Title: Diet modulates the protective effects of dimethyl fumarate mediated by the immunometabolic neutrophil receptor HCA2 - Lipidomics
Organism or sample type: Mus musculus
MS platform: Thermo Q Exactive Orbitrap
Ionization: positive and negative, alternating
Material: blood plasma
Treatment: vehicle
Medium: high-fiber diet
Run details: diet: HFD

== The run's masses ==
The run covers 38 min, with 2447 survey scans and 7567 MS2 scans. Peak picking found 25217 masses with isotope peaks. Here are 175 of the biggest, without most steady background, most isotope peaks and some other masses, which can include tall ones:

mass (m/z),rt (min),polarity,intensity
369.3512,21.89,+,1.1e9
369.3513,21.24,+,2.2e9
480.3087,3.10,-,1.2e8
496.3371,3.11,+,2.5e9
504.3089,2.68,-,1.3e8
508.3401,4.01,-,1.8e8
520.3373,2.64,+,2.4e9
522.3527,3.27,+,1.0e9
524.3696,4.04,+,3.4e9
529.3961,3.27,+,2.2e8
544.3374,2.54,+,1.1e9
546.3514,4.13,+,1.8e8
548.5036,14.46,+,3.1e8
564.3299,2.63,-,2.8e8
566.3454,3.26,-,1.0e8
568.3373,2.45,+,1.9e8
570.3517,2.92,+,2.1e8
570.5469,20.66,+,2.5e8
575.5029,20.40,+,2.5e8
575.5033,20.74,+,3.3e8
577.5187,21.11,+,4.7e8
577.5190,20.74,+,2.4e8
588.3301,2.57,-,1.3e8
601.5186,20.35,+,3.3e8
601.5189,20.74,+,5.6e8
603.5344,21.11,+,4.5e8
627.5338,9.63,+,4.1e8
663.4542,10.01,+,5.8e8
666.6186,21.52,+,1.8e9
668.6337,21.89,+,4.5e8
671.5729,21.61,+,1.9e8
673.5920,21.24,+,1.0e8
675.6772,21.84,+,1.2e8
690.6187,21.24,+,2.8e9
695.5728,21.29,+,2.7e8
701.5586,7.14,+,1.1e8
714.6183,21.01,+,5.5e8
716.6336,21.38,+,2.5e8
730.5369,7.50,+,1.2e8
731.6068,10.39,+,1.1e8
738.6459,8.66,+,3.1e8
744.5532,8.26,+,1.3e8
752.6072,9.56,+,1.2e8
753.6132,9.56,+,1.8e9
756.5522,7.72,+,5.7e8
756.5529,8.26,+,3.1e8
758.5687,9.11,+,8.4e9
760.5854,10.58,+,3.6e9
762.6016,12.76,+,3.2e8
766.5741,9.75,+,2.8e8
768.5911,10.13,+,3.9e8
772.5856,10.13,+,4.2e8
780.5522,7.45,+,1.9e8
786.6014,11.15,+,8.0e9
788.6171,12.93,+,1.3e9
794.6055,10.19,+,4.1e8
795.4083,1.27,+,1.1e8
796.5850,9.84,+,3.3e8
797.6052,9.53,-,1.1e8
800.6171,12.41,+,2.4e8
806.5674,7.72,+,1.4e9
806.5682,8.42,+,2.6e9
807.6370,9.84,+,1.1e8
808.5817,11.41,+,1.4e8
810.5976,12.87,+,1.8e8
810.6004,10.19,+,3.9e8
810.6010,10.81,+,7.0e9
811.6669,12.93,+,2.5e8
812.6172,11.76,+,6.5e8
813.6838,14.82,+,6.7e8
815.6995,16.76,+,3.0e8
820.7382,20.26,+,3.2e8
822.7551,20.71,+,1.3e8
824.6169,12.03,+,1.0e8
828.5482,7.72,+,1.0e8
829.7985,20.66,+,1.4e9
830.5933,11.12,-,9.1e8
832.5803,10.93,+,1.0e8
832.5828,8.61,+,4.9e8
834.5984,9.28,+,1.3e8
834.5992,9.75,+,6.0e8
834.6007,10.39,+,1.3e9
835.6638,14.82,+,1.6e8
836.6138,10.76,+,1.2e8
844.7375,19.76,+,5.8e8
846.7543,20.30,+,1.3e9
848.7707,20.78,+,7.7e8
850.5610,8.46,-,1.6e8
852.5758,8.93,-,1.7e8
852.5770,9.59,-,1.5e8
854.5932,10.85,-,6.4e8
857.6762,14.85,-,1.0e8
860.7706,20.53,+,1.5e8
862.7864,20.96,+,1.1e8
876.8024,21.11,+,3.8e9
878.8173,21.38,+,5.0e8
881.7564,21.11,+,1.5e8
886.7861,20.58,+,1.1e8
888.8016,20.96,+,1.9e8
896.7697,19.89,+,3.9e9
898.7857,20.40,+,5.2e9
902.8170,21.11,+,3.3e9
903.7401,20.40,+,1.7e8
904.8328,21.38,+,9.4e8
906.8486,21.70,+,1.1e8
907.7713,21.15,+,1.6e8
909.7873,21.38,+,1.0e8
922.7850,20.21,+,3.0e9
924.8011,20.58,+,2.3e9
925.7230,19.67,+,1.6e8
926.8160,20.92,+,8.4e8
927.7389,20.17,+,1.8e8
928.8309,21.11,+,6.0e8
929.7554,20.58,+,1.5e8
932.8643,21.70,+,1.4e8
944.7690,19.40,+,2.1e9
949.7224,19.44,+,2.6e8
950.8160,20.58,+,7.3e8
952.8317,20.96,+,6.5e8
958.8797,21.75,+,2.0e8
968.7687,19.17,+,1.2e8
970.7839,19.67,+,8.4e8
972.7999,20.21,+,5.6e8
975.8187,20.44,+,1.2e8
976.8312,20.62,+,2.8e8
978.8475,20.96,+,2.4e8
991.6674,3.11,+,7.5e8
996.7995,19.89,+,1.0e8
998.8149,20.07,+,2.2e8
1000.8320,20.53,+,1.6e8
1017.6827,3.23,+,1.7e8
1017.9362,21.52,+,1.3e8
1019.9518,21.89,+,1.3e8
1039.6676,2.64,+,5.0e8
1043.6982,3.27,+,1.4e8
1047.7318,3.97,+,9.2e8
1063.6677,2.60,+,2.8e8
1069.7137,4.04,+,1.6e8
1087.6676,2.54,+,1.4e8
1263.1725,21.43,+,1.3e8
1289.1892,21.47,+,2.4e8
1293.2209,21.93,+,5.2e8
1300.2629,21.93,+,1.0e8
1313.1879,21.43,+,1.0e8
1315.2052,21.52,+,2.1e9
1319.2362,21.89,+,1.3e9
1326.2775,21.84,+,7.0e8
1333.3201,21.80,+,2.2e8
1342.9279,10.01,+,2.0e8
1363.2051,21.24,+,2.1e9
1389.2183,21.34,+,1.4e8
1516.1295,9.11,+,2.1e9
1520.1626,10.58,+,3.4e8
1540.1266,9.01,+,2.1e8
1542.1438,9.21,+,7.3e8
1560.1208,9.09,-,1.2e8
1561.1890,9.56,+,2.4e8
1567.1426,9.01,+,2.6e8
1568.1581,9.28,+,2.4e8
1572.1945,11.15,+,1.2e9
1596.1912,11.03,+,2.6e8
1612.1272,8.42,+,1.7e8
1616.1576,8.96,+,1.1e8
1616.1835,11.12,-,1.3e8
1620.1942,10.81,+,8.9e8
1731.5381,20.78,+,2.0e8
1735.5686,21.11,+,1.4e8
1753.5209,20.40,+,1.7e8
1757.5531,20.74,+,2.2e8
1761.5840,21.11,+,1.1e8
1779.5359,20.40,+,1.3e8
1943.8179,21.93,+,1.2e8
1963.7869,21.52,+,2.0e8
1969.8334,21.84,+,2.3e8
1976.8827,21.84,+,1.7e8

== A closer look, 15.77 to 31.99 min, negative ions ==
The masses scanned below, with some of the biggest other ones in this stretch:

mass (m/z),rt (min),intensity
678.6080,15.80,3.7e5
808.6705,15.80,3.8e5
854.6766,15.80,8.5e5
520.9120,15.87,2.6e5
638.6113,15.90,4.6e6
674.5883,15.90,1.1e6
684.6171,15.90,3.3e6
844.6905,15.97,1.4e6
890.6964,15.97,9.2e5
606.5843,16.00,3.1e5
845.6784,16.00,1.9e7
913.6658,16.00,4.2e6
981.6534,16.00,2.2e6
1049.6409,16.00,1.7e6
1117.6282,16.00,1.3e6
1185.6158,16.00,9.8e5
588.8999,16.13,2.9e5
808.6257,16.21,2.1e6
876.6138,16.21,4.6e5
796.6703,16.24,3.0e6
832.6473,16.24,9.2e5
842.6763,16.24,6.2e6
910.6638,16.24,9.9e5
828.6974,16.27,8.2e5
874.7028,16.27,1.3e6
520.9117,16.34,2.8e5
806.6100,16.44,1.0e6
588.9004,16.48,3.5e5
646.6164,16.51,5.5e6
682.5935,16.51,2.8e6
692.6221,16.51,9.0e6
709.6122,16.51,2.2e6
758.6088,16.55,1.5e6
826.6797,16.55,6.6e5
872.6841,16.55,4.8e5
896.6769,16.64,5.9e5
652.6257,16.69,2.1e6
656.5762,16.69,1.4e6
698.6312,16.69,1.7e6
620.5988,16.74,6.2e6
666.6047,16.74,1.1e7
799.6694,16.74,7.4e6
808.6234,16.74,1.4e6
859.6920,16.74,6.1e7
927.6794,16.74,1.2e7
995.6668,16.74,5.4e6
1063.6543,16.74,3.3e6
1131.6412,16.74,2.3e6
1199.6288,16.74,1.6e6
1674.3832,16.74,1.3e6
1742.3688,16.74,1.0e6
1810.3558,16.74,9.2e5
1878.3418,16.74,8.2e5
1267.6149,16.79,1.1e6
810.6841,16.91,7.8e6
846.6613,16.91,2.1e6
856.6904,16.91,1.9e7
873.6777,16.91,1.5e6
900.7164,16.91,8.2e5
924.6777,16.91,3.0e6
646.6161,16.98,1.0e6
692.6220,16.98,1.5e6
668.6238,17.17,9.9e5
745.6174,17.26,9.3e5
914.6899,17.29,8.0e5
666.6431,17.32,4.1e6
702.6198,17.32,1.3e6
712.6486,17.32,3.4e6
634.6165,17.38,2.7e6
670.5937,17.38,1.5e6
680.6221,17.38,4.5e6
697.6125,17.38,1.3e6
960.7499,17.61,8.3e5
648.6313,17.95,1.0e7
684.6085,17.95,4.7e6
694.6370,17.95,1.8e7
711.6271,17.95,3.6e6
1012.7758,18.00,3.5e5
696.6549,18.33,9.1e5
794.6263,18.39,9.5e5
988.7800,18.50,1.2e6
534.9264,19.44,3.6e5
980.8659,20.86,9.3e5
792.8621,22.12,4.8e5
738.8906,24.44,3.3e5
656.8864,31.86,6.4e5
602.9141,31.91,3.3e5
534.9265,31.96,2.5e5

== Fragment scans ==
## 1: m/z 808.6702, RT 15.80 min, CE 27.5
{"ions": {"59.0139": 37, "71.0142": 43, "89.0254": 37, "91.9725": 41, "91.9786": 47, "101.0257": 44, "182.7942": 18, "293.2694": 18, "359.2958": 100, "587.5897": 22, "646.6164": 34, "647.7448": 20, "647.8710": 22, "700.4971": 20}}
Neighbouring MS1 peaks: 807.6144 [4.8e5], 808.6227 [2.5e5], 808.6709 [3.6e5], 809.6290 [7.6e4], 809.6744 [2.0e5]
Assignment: Precursor loses C6H10O5 to 646.6164. Fragments with one fitting formula: 89.0254 C3H5O3-, 71.0142 C3H3O2-, 59.0139 C2H3O2-. No formula scored well. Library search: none.

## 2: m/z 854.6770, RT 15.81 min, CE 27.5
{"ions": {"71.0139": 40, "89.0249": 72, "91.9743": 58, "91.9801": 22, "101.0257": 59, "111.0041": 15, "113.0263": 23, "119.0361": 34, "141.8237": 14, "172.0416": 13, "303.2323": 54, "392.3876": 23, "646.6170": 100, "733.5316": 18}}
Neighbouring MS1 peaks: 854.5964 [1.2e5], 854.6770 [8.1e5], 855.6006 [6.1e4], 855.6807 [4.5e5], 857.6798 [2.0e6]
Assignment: Fragments with one fitting formula: 89.0249 C3H5O3-, 71.0139 C3H3O2-. No formula scored well. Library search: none.

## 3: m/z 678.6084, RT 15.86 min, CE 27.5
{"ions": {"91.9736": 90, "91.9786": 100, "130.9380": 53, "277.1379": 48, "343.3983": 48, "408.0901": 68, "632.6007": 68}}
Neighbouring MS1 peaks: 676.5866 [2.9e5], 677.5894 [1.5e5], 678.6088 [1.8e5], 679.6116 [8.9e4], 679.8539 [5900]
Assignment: Reads as inorganic or metal-containing ion. (p = 0.65)

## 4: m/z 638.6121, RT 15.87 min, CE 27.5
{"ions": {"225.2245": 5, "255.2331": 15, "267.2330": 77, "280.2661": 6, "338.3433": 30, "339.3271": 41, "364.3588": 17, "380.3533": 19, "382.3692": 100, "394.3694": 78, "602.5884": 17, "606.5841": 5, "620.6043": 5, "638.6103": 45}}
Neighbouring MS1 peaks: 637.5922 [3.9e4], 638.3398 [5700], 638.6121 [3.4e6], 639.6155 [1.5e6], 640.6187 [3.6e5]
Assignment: Ion formula probably C40H80NO4-. This ion alone may not settle the call. (p = 0.64).
Peaks:
  225.2245 C15H29O-
  255.2331 C16H31O2-
  267.2330 C17H31O2-
  280.2661 C18H34NO-
  338.3433 C22H44NO-
  339.3271 C22H43O2-
  364.3588 C24H46NO-
  380.3533 C24H46NO2-
  382.3692 C24H48NO2-
  394.3694 C25H48NO2-
  602.5884 C40H76NO2- loss of 2 H2O
  606.5841 C39H76NO3- loss of CH4O
  620.6043 C40H78NO3- loss of H2O
  638.6103 C40H80NO4- precursor

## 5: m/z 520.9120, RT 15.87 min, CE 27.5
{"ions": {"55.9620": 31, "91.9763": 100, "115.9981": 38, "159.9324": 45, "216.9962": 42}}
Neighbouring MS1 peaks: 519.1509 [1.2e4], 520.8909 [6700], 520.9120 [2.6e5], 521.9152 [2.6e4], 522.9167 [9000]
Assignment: Reads as inorganic or metal-containing ion. (p = 0.65)

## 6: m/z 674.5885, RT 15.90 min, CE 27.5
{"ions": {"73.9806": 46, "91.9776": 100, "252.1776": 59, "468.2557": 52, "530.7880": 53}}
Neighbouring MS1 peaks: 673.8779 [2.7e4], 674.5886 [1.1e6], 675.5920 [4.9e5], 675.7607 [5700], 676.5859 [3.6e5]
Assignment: Appears at about the same time as scan 4, and together they fit one molecule, C40H81NO4, as [M-H]- there and [M+Cl]- here. Without that clue: Reads as inorganic or metal-containing ion. (p = 0.65)

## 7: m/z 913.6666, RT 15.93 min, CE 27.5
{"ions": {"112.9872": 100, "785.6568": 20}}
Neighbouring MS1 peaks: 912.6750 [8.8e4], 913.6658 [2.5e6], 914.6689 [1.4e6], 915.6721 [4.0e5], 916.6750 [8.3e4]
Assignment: Ion formula probably C48H95N2NaO10P-. This ion alone may not settle the call. (p = 0.74).
Peaks:
  112.9872 C2H2NaO4-

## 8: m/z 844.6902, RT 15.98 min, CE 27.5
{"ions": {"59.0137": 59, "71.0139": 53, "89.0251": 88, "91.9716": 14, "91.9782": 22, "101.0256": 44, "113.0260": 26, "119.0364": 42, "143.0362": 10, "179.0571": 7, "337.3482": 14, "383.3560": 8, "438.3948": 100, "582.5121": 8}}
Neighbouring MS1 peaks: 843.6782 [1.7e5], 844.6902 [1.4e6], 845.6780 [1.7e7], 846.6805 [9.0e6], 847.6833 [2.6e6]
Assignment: Likely formula C48H95NO10 ([M-H]-, ion C48H94NO10-). (p = 0.81).
Peaks:
  59.0137 C2H3O2-
  71.0139 C3H3O2-
  89.0251 C3H5O3-
  101.0256 C4H5O3-
  113.0260 C5H5O3-
  119.0364 C4H7O4-
  143.0362 C6H7O4-
  179.0571 C6H11O6-
  337.3482 C23H45O-
  383.3560 C24H47O3-
  438.3948 C27H52NO3-
  582.5121 C35H68NO5-

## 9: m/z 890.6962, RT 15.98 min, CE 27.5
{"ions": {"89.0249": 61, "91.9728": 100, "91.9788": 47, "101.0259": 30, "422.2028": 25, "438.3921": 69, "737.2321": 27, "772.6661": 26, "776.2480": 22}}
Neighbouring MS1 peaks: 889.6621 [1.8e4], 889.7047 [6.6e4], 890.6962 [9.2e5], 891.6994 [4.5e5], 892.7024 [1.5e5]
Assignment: Appears at about the same time as scan 8, and the two masses fit one molecule, C48H95NO10, as [M-H]- there and [M+HCOO]- here. The ion is then C49H96NO12-.

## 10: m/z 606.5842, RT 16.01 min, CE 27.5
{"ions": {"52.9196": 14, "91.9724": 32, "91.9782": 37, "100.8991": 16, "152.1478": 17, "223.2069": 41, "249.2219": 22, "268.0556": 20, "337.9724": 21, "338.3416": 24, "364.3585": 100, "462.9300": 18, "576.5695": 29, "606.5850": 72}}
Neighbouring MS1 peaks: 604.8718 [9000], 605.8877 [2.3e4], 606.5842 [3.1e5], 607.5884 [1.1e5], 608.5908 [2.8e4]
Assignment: Likely formula C39H77NO3 ([M-H]-, ion C39H76NO3-).

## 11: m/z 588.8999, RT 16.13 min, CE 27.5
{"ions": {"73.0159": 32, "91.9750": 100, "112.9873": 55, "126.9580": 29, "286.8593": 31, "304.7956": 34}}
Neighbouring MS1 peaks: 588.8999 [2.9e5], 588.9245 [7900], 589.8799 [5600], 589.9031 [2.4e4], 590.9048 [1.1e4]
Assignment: Reads as inorganic or metal-containing ion. (p = 0.65)

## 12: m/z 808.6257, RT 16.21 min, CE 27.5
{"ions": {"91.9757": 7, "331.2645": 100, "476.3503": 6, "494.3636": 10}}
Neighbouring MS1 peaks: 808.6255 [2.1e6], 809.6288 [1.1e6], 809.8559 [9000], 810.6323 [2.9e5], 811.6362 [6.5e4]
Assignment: A weak lead: PE O-42:4, C47H88NO7P, [M-H]-. (p = 0.53).
Peaks:
  331.2645 C22H35O2-
  476.3503 C25H51NO5P-
  494.3636 C25H53NO6P-

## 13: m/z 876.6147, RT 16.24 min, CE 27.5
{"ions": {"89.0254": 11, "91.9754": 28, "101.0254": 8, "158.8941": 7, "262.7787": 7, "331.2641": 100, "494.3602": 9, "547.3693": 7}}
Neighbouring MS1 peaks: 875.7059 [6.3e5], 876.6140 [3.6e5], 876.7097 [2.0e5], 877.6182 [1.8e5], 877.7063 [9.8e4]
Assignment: Elutes with scan 12, and the two masses fit one molecule, C47H88NO7P, as [M-H]- there and [M-H+HCOONa]- here. Going by this scan only: Fragments with one fitting formula: 101.0254 C4H5O3-, 89.0254 C3H5O3-. No formula scored well. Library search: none.

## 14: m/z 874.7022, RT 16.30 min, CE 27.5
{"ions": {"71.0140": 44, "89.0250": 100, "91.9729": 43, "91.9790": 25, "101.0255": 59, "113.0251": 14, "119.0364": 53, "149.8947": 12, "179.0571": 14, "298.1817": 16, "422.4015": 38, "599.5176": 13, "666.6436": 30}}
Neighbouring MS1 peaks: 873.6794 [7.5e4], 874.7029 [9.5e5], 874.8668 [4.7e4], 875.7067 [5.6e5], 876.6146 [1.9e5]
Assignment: Fragments with one fitting formula: 113.0251 C5H5O3-, 101.0255 C4H5O3-, 89.0250 C3H5O3-, 71.0140 C3H3O2-. No formula scored well. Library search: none.

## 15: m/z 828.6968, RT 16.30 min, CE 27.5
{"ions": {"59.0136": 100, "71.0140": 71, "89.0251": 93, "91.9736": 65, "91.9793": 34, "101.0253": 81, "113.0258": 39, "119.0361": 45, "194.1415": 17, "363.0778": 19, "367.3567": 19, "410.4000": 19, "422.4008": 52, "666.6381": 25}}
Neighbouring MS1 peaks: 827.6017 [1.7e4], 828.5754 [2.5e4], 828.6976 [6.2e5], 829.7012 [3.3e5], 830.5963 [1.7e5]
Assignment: Fragments with one fitting formula: 113.0258 C5H5O3-, 101.0253 C4H5O3-, 89.0251 C3H5O3-, 71.0140 C3H3O2-, 59.0136 C2H3O2-. No formula scored well. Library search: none.

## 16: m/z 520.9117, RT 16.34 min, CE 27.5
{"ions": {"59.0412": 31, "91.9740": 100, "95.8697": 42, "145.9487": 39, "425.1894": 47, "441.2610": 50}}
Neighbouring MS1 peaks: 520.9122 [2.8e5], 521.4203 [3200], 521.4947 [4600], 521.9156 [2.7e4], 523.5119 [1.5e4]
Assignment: Reads as inorganic or metal-containing ion. A better scan would help confirm this. (p = 0.78)

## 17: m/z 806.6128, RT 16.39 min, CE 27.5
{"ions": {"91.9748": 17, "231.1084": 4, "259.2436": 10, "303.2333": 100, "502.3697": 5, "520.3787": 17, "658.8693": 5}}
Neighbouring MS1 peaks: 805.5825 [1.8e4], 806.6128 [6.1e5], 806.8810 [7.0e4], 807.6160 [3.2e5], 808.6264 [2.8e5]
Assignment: Likely formula C47H86NO7P ([M-H]-, ion C47H85NO7P-). (p = 0.83). Likely class: Glycerophospholipids.
Peaks:
  259.2436 C19H31-
  303.2333 C20H31O2-
  502.3697 C27H53NO5P-
  520.3787 C27H55NO6P-

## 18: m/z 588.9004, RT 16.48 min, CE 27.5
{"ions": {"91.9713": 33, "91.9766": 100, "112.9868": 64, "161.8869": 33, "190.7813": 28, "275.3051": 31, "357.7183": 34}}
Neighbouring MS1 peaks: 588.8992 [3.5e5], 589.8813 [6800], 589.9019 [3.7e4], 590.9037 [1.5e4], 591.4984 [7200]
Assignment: Reads as inorganic or metal-containing ion. (p = 0.80)

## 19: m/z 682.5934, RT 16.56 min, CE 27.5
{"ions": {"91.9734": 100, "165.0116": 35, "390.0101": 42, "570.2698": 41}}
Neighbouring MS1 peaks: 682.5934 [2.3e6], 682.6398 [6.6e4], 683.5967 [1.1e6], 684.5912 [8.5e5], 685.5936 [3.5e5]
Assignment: Ion formula C42H81ClNO3-; adduct and structure open. This ion alone may not settle the call. Some main peaks are unassigned, so the spectrum may be mixed.

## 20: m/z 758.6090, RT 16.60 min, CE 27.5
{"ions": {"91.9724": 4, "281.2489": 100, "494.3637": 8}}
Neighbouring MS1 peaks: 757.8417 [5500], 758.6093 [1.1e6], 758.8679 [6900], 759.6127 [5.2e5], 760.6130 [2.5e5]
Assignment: Likely formula C43H86NO7P ([M-H]-, ion C43H85NO7P-). (p = 0.99). Likely class: Glycerophospholipids.
Peaks:
  281.2489 C18H33O2-
  494.3637 C25H53NO6P-

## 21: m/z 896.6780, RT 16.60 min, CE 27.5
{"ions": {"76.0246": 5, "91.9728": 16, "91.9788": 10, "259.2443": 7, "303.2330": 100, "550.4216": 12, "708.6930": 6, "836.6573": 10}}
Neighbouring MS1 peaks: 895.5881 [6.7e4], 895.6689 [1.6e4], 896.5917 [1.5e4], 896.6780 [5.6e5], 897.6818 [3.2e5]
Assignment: A weak lead: PC O-42:4, C50H94NO7P, [M+HCOO]-. A better scan would help confirm this. (p = 0.67).
Peaks:
  259.2443 C19H31-
  303.2330 C20H31O2-
  708.6930 C45H90NO4-
  836.6573 C49H91NO7P- loss of C2H4O2

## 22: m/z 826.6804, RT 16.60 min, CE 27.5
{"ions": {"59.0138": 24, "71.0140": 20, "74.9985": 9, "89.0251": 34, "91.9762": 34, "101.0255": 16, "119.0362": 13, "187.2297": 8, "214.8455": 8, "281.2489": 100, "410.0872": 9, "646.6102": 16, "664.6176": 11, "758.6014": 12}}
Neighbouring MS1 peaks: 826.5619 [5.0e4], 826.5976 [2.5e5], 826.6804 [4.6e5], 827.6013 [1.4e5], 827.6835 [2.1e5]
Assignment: Ion formula probably C48H92NO9-. This ion alone may not settle the call. (p = 0.66).
Peaks:
  59.0138 C2H3O2-
  71.0140 C3H3O2-
  89.0251 C3H5O3-
  101.0255 C4H5O3-
  119.0362 C4H7O4-
  281.2489 C18H33O2-
  646.6102 C46H78O-•
  664.6176 C46H80O2-•

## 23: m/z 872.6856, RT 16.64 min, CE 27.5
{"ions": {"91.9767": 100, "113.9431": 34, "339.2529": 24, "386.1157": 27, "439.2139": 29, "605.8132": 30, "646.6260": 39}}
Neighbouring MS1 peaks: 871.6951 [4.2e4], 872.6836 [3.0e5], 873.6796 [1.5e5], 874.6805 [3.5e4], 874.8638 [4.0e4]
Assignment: Ion formula probably C49H94NO11-. Some main peaks are unassigned, so the spectrum may be mixed.

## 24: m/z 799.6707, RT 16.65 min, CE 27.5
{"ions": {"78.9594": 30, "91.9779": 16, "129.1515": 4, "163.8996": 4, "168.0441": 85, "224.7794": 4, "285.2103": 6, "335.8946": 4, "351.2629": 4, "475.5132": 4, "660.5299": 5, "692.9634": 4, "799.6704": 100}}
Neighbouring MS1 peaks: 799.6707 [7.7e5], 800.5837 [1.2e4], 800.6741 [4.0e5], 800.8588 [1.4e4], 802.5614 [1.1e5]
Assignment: Likely formula C46H93N2O6P ([M-H]-, ion C46H92N2O6P-). (p = 0.82).
Peaks:
  78.9594 O3P-
  168.0441 C4H11NO4P-
  799.6704 C46H92N2O6P- precursor

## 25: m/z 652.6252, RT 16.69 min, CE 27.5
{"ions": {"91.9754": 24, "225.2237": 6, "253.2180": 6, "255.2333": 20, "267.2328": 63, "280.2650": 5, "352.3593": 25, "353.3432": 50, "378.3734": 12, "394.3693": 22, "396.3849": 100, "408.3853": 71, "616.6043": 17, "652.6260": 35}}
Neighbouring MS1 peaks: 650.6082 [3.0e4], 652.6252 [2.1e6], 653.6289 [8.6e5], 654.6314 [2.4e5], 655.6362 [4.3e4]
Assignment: A weak lead: Cer 41:0;O3, C41H83NO4, [M-H]-. (p = 0.62).
Peaks:
  225.2237 C15H29O-
  253.2180 C16H29O2-
  255.2333 C16H31O2-
  267.2328 C17H31O2-
  280.2650 C18H34NO-
  352.3593 C23H46NO-
  353.3432 C23H45O2-
  378.3734 C25H48NO-
  394.3693 C25H48NO2-
  396.3849 C25H50NO2-
  408.3853 C26H50NO2-
  616.6043 C41H78NO2- loss of 2 H2O
  652.6260 C41H82NO4- precursor

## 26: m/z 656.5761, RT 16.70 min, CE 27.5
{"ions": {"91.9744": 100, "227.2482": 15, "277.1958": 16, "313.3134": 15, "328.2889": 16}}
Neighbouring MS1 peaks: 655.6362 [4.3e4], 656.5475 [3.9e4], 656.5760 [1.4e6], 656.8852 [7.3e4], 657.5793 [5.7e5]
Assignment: Ion formula C40H79ClNO3-; adduct and structure open. This ion alone may not settle the call. Some main peaks are unassigned, so the spectrum may be mixed.

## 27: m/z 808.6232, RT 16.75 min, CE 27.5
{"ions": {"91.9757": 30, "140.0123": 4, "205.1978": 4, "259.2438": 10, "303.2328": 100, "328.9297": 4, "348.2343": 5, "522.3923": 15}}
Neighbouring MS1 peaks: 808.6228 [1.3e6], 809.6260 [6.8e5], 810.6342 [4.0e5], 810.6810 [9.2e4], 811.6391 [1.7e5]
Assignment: A weak lead: PE O-42:4, C47H88NO7P, [M-H]-. (p = 0.51).
Peaks:
  140.0123 C2H7NO4P-
  205.1978 C15H25-
  259.2438 C19H31-
  303.2328 C20H31O2-
  522.3923 C27H57NO6P-

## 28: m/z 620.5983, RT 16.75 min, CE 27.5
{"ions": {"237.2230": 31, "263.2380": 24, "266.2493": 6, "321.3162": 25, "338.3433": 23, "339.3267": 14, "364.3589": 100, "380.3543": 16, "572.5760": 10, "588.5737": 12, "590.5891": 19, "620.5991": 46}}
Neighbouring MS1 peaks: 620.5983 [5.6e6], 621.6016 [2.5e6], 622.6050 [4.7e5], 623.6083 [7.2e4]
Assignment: Appears at about the same time as scan 26, and together they fit one molecule, C40H79NO3, as [M+Cl]- there and [M-H]- here. C40H79NO3, [M-H]-: Cer 40:1;O2 or an isomer (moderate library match). Belongs to ceramide.
Peaks:
  237.2230 C16H29O-
  263.2380 C18H31O-
  321.3162 C22H41O-
  338.3433 C22H44NO-
  339.3267 C22H43O2-
  364.3589 C24H46NO-
  380.3543 C24H46NO2-
  572.5760 C39H74NO- loss of CH4O2
  588.5737 C39H74NO2- loss of CH4O
  590.5891 C39H76NO2- loss of CH2O
  620.5991 C40H78NO3- precursor

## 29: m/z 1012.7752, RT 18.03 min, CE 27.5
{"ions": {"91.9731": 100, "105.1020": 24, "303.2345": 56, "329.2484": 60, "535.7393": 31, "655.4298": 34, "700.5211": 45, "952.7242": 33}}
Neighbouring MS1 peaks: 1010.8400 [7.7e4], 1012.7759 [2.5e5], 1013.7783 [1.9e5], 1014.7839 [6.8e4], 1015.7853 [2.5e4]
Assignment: Ion formula probably C61H107NO8P-.

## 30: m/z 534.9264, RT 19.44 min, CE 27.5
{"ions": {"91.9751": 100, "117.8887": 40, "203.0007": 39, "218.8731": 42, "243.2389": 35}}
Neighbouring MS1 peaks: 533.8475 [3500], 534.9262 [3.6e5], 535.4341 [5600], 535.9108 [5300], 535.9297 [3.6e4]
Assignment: Reads as inorganic or metal-containing ion. (p = 0.65)

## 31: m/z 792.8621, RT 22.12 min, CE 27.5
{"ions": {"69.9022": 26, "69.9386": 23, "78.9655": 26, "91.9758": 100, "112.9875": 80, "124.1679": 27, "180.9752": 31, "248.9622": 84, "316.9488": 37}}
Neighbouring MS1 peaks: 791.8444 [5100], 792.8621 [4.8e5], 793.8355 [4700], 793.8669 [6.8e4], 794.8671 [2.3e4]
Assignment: Probably not a sample metabolite as such: salt cluster ion, C12H12O24Na11-. (p = 0.64)

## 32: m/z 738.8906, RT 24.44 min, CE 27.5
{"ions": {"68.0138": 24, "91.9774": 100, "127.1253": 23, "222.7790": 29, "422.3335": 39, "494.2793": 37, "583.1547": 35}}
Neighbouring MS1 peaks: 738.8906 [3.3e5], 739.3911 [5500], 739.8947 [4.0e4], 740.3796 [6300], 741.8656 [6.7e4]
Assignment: Fragments with one fitting formula: 127.1253 C7H15N2-, 68.0138 C3H2NO-. No formula scored well. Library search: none.

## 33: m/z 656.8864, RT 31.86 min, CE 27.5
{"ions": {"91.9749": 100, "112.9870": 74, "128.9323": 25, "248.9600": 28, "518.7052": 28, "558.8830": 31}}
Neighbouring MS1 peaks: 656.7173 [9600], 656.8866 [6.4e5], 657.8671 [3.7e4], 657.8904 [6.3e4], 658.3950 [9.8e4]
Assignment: Reads as inorganic or metal-containing ion. (p = 0.65)

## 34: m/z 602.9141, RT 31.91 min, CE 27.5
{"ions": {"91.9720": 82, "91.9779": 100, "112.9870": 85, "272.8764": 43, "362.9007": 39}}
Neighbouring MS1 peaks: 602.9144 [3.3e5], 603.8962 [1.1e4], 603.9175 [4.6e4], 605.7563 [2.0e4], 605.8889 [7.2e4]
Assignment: Reads as inorganic or metal-containing ion. (p = 0.65)

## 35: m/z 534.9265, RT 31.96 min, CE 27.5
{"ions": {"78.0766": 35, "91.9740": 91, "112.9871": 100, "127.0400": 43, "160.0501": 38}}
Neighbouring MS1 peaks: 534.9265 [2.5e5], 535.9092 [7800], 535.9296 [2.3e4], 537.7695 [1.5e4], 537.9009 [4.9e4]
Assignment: Reads as inorganic or metal-containing ion. A better scan would help confirm this. (p = 0.77)

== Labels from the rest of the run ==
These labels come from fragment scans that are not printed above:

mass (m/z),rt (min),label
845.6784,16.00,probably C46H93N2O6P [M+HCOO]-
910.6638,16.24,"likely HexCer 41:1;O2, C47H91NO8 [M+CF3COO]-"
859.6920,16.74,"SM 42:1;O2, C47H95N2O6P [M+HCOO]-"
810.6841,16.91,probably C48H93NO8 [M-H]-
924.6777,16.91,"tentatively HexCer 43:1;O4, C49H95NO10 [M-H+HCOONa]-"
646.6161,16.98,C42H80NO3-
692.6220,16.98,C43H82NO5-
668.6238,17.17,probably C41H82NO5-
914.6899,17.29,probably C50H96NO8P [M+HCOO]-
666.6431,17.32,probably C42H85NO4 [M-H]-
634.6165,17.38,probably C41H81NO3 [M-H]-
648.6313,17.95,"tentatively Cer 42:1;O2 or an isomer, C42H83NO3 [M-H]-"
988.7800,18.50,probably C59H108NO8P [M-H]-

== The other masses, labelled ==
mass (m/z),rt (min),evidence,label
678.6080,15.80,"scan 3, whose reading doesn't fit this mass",unknown
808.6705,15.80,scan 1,unknown
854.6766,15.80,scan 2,unknown
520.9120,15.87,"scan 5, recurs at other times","probably an inorganic or metal-containing ion (perhaps background, or a peak's tail)"
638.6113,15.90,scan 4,"tentatively C40H80NO4-, which with 684.6171 and 674.5883 fits [M-H]- of C40H81NO4"
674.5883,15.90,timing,probably [M+Cl]- of the molecule that gives 638.6113 (tentatively C40H81NO4)
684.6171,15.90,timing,probably [M+HCOO]- of the molecule that gives 638.6113 (tentatively C40H81NO4)
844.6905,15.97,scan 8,probably C48H95NO10 [M-H]-
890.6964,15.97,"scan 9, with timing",probably [M+HCOO]- of the molecule that gives 844.6905 (C48H95NO10)
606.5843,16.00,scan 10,probably C39H77NO3 [M-H]-
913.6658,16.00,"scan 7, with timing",probably [M+HCOO+HCOONa]- of the molecule that gives 845.6784 (C46H93N2O6P)
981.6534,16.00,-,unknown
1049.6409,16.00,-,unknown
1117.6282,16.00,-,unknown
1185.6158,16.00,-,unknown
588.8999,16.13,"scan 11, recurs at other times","probably an inorganic or metal-containing ion (perhaps background, or a peak's tail)"
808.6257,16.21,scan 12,"tentatively PE O-42:4, C47H88NO7P [M-H]-"
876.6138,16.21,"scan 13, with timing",probably [M-H+HCOONa]- of the molecule that gives 808.6257 (tentatively PE O-42:4)
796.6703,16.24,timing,probably [M-H]- of the molecule that gives 910.6638 (likely HexCer 41:1;O2)
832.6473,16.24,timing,probably [M+Cl]- of the molecule that gives 910.6638 (likely HexCer 41:1;O2)
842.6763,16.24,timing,probably [M+HCOO]- of the molecule that gives 910.6638 (likely HexCer 41:1;O2)
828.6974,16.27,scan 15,unknown
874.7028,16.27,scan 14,unknown
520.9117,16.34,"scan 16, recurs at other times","probably an inorganic or metal-containing ion (perhaps background, or a peak's tail)"
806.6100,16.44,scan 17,probably C47H86NO7P [M-H]-
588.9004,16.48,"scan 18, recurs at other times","probably an inorganic or metal-containing ion (perhaps background, or a peak's tail)"
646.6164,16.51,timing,probably [M-H]- of the molecule that gives 682.5935 (C42H81NO3)
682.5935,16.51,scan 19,"probably C42H81ClNO3- (the spectrum may be mixed), which with 646.6164, 692.6221 and 709.6122 fits [M+Cl]- of C42H81NO3"
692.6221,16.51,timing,probably [M+HCOO]- of the molecule that gives 682.5935 (C42H81NO3)
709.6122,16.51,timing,probably [M+NO3]- of the molecule that gives 682.5935 (C42H81NO3)
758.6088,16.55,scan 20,probably C43H86NO7P [M-H]-
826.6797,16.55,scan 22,tentatively C48H92NO9-
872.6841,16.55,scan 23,tentatively C49H94NO11- (the spectrum may be mixed)
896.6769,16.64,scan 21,"tentatively PC O-42:4, C50H94NO7P [M+HCOO]-"
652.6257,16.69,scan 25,"tentatively Cer 41:0;O3, C41H83NO4 [M-H]-"
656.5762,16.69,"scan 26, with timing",probably [M+Cl]- of the molecule that gives 620.5988 (tentatively Cer 40:1;O2 or an isomer)
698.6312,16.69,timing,probably [M+HCOO]- of the molecule that gives 652.6257 (tentatively Cer 41:0;O3)
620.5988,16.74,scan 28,"tentatively Cer 40:1;O2 or an isomer, C40H79NO3 [M-H]-"
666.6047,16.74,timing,probably [M+HCOO]- of the molecule that gives 620.5988 (tentatively Cer 40:1;O2 or an isomer)
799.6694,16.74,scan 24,probably C46H93N2O6P [M-H]-
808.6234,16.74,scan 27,"tentatively PE O-42:4, C47H88NO7P [M-H]-"
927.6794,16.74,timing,probably [M+HCOO+HCOONa]- of the molecule that gives 859.6920 (SM 42:1;O2)
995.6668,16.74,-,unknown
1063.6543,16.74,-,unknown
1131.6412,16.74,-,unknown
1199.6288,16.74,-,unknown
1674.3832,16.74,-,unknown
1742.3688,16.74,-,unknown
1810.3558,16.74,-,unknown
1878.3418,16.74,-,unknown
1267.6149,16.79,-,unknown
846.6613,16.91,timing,probably [M+Cl]- of the molecule that gives 810.6841 (C48H93NO8)
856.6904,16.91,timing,probably [M-H]- of the molecule that gives 924.6777 (tentatively HexCer 43:1;O4)
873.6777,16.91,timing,probably [M+NO3]- of the molecule that gives 810.6841 (C48H93NO8)
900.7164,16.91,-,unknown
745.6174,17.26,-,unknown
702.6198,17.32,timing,probably [M+Cl]- of the molecule that gives 666.6431 (C42H85NO4)
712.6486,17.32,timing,probably [M+HCOO]- of the molecule that gives 666.6431 (C42H85NO4)
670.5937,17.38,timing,probably [M+Cl]- of the molecule that gives 634.6165 (C41H81NO3)
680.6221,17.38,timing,probably [M+HCOO]- of the molecule that gives 634.6165 (C41H81NO3)
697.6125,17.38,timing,probably [M+NO3]- of the molecule that gives 634.6165 (C41H81NO3)
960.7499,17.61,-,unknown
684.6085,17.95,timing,probably [M+Cl]- of the molecule that gives 648.6313 (tentatively Cer 42:1;O2 or an isomer)
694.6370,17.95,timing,probably [M+HCOO]- of the molecule that gives 648.6313 (tentatively Cer 42:1;O2 or an isomer)
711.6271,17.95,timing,probably [M+NO3]- of the molecule that gives 648.6313 (tentatively Cer 42:1;O2 or an isomer)
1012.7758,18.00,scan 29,tentatively C61H107NO8P-
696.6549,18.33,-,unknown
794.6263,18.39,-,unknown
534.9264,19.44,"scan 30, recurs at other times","probably an inorganic or metal-containing ion (perhaps background, or a peak's tail)"
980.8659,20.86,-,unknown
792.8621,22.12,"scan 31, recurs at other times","probably a salt cluster ion (perhaps background, or a peak's tail)"
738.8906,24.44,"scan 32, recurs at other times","unknown (perhaps background, or a peak's tail)"
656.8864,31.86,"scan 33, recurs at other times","probably an inorganic or metal-containing ion (perhaps background, or a peak's tail)"
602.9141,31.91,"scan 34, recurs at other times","probably an inorganic or metal-containing ion (perhaps background, or a peak's tail)"
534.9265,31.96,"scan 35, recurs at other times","probably an inorganic or metal-containing ion (perhaps background, or a peak's tail)"

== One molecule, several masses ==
- At 15.90 min, 3 masses probably come from one molecule, C40H81NO4: 638.6113 [M-H]-, 684.6171 [M+HCOO]- and 674.5883 [M+Cl]-.
- At 15.97 min, 2 masses probably come from one molecule, C48H95NO10: 844.6905 [M-H]- and 890.6964 [M+HCOO]-.
- At 16.00 min, 2 masses probably come from one molecule, C46H93N2O6P: 845.6784 [M+HCOO]- and 913.6658 [M+HCOO+HCOONa]-.
- At 16.21 min, 2 masses probably come from one molecule, tentatively PE O-42:4 (C47H88NO7P): 808.6257 [M-H]- and 876.6138 [M-H+HCOONa]-.
- At 16.24 min, 4 masses probably come from one molecule, likely HexCer 41:1;O2 (C47H91NO8): 910.6638 [M+CF3COO]-, 796.6703 [M-H]-, 842.6763 [M+HCOO]- and 832.6473 [M+Cl]-.
- At 16.51 min, 4 masses probably come from one molecule, C42H81NO3: 682.5935 [M+Cl]-, 646.6164 [M-H]-, 692.6221 [M+HCOO]- and 709.6122 [M+NO3]-.
- At 16.69 min, 2 masses probably come from one molecule, tentatively Cer 41:0;O3 (C41H83NO4): 652.6257 [M-H]- and 698.6312 [M+HCOO]-.
- At 16.74 min, 2 masses probably come from one molecule, SM 42:1;O2 (C47H95N2O6P): 859.6920 [M+HCOO]- and 927.6794 [M+HCOO+HCOONa]-.
- At 16.74 min, 3 masses probably come from one molecule, tentatively Cer 40:1;O2 or an isomer (C40H79NO3): 620.5988 [M-H]-, 666.6047 [M+HCOO]- and 656.5762 [M+Cl]-.
- At 16.91 min, 2 masses probably come from one molecule, tentatively HexCer 43:1;O4 (C49H95NO10): 924.6777 [M-H+HCOONa]- and 856.6904 [M-H]-.
- At 16.91 min, 3 masses probably come from one molecule, C48H93NO8: 810.6841 [M-H]-, 846.6613 [M+Cl]- and 873.6777 [M+NO3]-.
- At 17.32 min, 3 masses probably come from one molecule, C42H85NO4: 666.6431 [M-H]-, 712.6486 [M+HCOO]- and 702.6198 [M+Cl]-.
- At 17.38 min, 4 masses probably come from one molecule, C41H81NO3: 634.6165 [M-H]-, 680.6221 [M+HCOO]-, 670.5937 [M+Cl]- and 697.6125 [M+NO3]-.
- At 17.95 min, 4 masses probably come from one molecule, tentatively Cer 42:1;O2 or an isomer (C42H83NO3): 648.6313 [M-H]-, 694.6370 [M+HCOO]-, 684.6085 [M+Cl]- and 711.6271 [M+NO3]-.